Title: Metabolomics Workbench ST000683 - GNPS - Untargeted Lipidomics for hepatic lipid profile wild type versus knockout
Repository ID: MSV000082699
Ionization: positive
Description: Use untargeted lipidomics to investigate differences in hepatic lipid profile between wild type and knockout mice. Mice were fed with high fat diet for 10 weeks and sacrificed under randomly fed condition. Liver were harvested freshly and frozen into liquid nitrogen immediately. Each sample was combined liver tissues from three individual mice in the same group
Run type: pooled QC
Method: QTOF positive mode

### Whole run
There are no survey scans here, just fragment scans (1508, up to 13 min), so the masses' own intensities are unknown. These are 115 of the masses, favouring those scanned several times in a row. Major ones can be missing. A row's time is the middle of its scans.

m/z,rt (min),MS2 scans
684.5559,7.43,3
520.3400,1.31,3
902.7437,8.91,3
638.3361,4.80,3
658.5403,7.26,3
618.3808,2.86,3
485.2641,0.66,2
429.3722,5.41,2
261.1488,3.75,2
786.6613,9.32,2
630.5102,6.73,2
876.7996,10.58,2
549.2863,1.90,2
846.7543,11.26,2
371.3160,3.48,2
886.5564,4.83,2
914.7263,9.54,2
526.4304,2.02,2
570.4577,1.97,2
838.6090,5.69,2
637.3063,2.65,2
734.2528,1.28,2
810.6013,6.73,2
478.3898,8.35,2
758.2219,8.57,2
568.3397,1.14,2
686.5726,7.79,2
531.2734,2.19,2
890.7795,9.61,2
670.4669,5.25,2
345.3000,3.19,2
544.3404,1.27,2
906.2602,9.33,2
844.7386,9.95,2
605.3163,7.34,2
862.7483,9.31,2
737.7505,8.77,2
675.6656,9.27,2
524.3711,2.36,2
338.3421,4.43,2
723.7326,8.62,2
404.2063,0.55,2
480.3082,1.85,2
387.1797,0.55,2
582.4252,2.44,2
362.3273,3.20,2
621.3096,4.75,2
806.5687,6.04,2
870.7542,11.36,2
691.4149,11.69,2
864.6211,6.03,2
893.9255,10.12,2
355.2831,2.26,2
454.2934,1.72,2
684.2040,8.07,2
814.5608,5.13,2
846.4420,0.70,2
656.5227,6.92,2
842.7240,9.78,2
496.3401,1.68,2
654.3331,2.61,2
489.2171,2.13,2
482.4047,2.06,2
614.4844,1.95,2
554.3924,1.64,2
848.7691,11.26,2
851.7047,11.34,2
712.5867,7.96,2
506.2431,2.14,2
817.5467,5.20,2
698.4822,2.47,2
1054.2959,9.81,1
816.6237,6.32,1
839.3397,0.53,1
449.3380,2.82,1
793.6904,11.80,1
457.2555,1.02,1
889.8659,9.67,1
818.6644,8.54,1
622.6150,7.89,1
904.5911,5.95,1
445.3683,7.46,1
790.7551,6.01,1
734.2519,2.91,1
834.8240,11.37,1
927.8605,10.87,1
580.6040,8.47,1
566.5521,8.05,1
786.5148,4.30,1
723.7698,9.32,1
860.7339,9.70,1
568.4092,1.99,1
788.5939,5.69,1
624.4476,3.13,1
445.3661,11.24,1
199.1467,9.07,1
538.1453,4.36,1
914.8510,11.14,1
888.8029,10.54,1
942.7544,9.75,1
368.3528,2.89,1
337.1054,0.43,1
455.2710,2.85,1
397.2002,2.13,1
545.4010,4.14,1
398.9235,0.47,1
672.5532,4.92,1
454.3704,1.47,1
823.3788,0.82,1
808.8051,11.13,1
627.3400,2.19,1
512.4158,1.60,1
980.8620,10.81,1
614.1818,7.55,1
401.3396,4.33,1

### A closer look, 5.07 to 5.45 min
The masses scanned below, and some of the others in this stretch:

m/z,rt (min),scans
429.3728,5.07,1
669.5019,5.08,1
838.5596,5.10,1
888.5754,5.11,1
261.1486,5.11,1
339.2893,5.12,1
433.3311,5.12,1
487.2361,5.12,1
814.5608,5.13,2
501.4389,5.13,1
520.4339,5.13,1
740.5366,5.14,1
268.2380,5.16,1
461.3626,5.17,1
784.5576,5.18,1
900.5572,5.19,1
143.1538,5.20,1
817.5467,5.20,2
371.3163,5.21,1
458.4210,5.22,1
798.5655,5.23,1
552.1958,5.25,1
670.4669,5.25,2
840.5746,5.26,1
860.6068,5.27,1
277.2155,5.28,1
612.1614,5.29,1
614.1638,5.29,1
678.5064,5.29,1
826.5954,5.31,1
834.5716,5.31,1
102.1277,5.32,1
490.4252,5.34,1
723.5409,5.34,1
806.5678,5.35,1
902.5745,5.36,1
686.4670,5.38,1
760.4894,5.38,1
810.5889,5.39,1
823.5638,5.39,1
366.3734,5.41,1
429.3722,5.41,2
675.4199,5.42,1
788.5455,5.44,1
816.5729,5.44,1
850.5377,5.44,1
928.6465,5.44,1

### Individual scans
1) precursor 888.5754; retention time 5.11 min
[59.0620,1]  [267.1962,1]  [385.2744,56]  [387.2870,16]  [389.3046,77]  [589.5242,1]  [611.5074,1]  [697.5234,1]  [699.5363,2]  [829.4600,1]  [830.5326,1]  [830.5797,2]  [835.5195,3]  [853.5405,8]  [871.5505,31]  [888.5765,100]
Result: Losses from the precursor: NH3 to 871.5505, H2O + NH3 to 853.5405. Fragment formulas: 871.5505 C50H80O10P+, 389.3046 C25H41O3+, 387.2870 C25H39O3+, 385.2744 C25H37O3+. Ion formula probably C50H83NO10P+.

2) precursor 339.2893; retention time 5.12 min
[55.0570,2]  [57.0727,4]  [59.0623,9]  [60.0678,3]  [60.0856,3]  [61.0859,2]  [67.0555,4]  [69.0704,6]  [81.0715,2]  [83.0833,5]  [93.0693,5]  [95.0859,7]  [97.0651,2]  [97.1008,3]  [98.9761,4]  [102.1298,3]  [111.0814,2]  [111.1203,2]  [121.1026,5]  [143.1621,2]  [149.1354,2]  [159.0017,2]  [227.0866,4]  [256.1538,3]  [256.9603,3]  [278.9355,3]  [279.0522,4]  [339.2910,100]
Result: Assigned ions: 111.0814 C7H11O+, 97.1008 C7H13+, 97.0651 C6H9O+, 95.0859 C7H11+, 93.0693 C7H9+, 69.0704 C5H9+. Composition C21H39O3+; not identified further.

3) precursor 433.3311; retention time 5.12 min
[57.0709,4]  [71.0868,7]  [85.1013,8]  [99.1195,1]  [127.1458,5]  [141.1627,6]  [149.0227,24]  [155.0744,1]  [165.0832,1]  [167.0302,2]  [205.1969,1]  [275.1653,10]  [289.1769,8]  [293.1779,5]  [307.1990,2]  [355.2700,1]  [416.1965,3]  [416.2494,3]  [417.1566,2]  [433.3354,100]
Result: Fragments with one fitting formula: 85.1013 C6H13+, 57.0709 C4H9+. Tentative formulas, best first: C27H45O4+, score 0.27. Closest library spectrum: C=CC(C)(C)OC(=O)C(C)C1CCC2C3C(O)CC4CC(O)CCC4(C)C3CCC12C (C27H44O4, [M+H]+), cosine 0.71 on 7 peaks; too weak to name it.

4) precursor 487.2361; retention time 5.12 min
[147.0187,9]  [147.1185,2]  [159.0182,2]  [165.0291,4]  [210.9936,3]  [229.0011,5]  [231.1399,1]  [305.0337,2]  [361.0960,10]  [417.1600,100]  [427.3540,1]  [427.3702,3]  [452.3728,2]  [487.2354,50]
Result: Fragments: 417.1600 C19H31O6P2+, 361.0960 C15H23O6P2+, 229.0011 C5H11O6P2+. C24H41O6P2+; most likely C24H40O6P2 as [M+H]+. No structure assigned.
Chance of each structure for C24H40O6P2 [M+H]+: CC(C)(C)COP1OCC2(CO1)COP(Oc1ccc(C(C)(C)C)cc1C(C)(C)C)OC2 (in silico), p=20%; something else, p=80%

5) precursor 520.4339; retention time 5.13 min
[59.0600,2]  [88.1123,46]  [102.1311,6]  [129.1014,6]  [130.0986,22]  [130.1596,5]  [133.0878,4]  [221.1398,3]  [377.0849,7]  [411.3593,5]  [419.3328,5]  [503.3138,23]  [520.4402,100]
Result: Fragments with one fitting formula: 130.1596 C8H20N+, 88.1123 C5H14N+.

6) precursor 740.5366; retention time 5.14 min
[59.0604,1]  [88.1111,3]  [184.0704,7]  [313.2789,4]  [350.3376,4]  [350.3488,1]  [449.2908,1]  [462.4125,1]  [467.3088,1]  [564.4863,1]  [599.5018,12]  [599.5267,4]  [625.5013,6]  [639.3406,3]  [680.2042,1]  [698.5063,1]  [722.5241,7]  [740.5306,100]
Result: Losses from the precursor: H2O to 722.5241. Fragments with one fitting formula: 88.1111 C5H14N+, 59.0604 C2H7N2+.

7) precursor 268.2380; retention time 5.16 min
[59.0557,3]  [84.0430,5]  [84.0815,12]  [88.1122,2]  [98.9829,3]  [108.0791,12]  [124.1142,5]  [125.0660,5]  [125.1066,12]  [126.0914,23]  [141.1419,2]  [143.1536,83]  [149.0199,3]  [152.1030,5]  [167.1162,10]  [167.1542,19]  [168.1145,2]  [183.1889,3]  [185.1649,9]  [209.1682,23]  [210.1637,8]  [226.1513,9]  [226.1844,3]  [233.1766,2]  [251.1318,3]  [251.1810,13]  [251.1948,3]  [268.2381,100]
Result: Fragments with one fitting formula: 167.1542 C10H19N2+, 143.1536 C8H19N2+, 84.0815 C5H10N+. Tentative formulas, best first: C15H30N3O+, score 0.19.

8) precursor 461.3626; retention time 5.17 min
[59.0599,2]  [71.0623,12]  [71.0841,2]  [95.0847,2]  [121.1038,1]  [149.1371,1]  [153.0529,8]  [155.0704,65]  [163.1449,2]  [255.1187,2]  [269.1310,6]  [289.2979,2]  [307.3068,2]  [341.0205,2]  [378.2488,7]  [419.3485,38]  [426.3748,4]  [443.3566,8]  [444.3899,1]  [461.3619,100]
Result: Ion formula probably C29H49O4+. The call may need more than this one scan.

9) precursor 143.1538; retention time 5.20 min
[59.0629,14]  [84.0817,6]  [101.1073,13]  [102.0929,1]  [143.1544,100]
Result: Losses from the precursor: C3H6 to 101.1073. Fragment formulas: 101.1073 C5H13N2+, 84.0817 C5H10N+. C8H19N2+; most likely C8H18N2 as [M+H]+. No structure assigned. Likely class: Organonitrogen compounds.
Chance of each structure for C8H18N2 [M+H]+: N,N'-di(propan-2-yl)ethene-1,2-diamine, CC(C)NC=CNC(C)C, p=6%; N,N'-di(propan-2-yl)ethanimidamide, CC(=NC(C)C)NC(C)C, p=6%; something else, p=88%

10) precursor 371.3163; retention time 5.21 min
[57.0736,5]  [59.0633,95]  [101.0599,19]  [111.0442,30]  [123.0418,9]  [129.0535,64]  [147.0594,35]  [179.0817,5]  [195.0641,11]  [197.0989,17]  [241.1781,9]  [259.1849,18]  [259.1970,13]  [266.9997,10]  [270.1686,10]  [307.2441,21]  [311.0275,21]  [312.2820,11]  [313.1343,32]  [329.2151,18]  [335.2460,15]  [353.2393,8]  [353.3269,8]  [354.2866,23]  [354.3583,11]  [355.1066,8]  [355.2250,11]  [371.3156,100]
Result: Ion formula probably C22H43O4+. A better scan would help confirm this.

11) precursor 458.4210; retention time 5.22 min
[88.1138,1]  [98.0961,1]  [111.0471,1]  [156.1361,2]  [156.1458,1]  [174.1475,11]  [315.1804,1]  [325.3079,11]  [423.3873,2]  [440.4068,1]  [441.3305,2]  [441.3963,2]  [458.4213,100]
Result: Losses from the precursor: NH3 to 441.3963. Composition C27H56NO4+; not identified further. A better scan would help confirm this.

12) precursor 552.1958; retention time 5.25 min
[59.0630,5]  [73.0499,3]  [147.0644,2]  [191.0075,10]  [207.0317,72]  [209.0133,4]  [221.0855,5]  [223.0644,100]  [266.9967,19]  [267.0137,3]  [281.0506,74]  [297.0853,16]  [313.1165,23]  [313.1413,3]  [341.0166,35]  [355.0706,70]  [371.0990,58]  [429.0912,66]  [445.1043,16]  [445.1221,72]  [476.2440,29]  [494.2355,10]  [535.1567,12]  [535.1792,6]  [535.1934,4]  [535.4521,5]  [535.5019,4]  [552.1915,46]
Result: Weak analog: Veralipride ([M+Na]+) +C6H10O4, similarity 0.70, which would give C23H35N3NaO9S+.

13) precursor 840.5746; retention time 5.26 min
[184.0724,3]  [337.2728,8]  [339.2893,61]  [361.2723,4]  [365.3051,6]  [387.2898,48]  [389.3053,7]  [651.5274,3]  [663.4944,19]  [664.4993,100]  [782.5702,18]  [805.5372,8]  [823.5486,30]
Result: Losses from the precursor: NH3 to 823.5486. Composition C46H83NO10P+; not identified further. Likely class: Glycerophospholipids.

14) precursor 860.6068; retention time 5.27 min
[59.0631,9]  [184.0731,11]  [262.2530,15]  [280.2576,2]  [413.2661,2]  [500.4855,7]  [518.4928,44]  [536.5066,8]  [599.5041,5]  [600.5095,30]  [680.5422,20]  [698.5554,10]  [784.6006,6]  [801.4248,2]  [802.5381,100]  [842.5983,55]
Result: Losses from the precursor: H2O to 842.5983, C6H12O6 to 680.5422. Assigned product ions: 842.5983 C46H84NO12+, 698.5554 C40H76NO8+, 518.4928 C34H64NO2+, 262.2530 C18H32N+. Ion formula probably C46H86NO13+.

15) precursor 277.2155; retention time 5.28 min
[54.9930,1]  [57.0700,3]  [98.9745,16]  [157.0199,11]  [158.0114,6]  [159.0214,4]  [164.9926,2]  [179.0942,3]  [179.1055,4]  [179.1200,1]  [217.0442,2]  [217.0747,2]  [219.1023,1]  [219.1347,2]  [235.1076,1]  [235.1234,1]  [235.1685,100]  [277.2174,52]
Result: Losses from the precursor: C3H6 to 235.1685. Tentative formulas, best first: C18H29O2+, score 0.13.

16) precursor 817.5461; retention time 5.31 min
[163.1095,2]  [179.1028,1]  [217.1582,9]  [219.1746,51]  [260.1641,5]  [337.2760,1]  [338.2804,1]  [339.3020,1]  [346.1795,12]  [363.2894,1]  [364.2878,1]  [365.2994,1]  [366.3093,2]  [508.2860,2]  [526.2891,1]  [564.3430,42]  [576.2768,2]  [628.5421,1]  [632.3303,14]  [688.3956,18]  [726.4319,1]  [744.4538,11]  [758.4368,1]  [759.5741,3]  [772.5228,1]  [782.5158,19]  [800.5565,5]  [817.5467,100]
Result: Peaks explained: 782.5158 C48H68N3O6+, 688.3956 C40H54N3O7+, 632.3303 C36H46N3O7+, 564.3430 C33H46N3O5+, 346.1795 C23H24NO2+, 219.1746 C15H23O+. C48H73N4O7+; most likely C48H69N3O7 as [M+NH4]+. No structure assigned.
Chance of each structure for C48H69N3O7 [M+NH4]+: CC(C)(C)c1cc(Cn2c(=O)n(Cc3cc(C(C)(C)C)c(O)c(C(C)(C)C)c3)c(=O)n(C(O)c3cc(C(C)(C)C)c(O)c(C(C)(C)C)c3)c2=O)cc(C(C)(C)C)c1O (in silico), p=12%; CC(C)(C)c1cc(Cn2c(=O)n(Cc3cc(C(C)(C)C)c(O)c(C(C)(C)C)c3)c(=O)n(Cc3cc(C(C)(C)C)c(O)c(C(C)(C)CO)c3)c2=O)cc(C(C)(C)C)c1O (in silico), p=4%; something else, p=84%

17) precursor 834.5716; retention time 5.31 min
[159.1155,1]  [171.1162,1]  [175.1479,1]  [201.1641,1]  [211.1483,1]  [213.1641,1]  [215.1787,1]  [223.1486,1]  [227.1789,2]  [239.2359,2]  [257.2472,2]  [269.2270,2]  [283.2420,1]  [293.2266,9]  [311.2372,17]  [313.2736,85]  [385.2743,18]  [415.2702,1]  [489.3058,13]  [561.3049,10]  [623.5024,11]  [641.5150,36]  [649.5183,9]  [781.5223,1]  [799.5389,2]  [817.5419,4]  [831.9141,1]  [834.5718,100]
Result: Ion formula probably C48H76N5O7+. This ion alone may not settle the call.

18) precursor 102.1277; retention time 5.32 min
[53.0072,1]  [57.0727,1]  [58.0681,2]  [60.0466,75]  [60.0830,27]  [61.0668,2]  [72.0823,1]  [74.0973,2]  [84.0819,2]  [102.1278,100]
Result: Ion formula probably C6H16N+.

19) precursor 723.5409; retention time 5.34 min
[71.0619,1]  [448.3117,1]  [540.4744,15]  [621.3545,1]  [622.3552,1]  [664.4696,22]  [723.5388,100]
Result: Losses from the precursor: C3H9N to 664.4696. Probably SM 34:2;O2, C39H77N2O6P, as [M+Na]+.

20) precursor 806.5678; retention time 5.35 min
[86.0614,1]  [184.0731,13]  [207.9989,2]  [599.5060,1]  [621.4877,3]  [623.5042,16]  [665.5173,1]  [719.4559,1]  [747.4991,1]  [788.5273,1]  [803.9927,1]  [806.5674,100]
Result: Peaks explained: 665.5173 C43H69O5+, 599.5060 C39H67O4+, 184.0731 C5H15NO4P+. C46H81NO8P+; most likely C46H80NO8P as [M+H]+. No structure assigned. Likely class: Glycerophospholipids.

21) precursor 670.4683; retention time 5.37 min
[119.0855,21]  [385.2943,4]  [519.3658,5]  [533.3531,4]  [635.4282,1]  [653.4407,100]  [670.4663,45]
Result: Losses from the precursor: NH3 to 653.4407. Peaks explained: 653.4407 C40H61O7+, 519.3658 C31H51O6+, 119.0855 C9H11+. C40H64NO7+; most likely C40H60O7 as [M+NH4]+. No structure assigned.

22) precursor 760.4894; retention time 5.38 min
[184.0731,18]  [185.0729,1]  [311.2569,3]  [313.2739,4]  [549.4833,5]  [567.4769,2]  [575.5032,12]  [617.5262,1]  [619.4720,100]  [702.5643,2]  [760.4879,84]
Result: Losses from the precursor: C2H8NO4P to 619.4720. Fragments: 575.5032 C37H67O4+, 184.0731 C5H15NO4P+. Ion formula probably C43H71NO8P+. Likely class: Glycerophospholipids.

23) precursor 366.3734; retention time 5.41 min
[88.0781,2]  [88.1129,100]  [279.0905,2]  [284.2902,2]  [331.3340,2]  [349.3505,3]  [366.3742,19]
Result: Tentatively N-pentylnonadec-9-enamide, CCCCCCCCCC=CCCCCCCCC(=O)NCCCCC or a related isomer (C24H47NO, [M+H]+).
Chance of each structure for C24H47NO [M+H]+: N-pentylnonadec-9-enamide, CCCCCCCCCC=CCCCCCCCC(=O)NCCCCC, p=16%; something else, p=84%

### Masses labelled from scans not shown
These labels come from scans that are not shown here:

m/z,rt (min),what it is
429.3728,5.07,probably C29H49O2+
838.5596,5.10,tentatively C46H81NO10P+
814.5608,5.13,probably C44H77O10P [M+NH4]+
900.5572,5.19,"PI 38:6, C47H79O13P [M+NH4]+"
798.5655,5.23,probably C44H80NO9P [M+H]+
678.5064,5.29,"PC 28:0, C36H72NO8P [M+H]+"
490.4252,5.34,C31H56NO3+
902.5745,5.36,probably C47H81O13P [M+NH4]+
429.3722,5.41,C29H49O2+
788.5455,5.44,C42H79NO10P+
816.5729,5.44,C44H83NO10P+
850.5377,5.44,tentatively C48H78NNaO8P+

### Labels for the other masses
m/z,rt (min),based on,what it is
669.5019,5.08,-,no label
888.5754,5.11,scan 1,tentatively C50H83NO10P+
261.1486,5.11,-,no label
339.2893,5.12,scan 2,probably C21H39O3+
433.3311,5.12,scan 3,no label
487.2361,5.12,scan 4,probably C24H40O6P2 [M+H]+
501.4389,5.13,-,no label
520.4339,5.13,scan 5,no label
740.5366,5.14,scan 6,no label
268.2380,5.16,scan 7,no label
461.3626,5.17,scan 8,tentatively C29H49O4+
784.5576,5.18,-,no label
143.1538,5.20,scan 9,probably C8H18N2 [M+H]+
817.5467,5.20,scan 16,probably C48H69N3O7 [M+NH4]+
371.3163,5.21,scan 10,tentatively C22H43O4+
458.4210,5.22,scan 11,probably C27H56NO4+
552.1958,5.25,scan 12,no label
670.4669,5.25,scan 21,probably C40H60O7 [M+NH4]+
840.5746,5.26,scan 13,C46H83NO10P+
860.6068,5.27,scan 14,tentatively C46H86NO13+
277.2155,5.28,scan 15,no label
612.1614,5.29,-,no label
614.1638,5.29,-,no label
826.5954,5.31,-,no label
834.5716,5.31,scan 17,tentatively C48H76N5O7+
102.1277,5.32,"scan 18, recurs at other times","tentatively C6H16N+ (perhaps background, or a peak's tail)"
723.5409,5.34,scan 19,"likely SM 34:2;O2, C39H77N2O6P [M+Na]+"
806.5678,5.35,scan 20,probably C46H80NO8P [M+H]+
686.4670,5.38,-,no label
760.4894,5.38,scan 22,tentatively C43H71NO8P+
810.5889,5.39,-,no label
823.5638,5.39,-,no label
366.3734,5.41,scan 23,"tentatively N-pentylnonadec-9-enamide or an isomer, C24H47NO [M+H]+"
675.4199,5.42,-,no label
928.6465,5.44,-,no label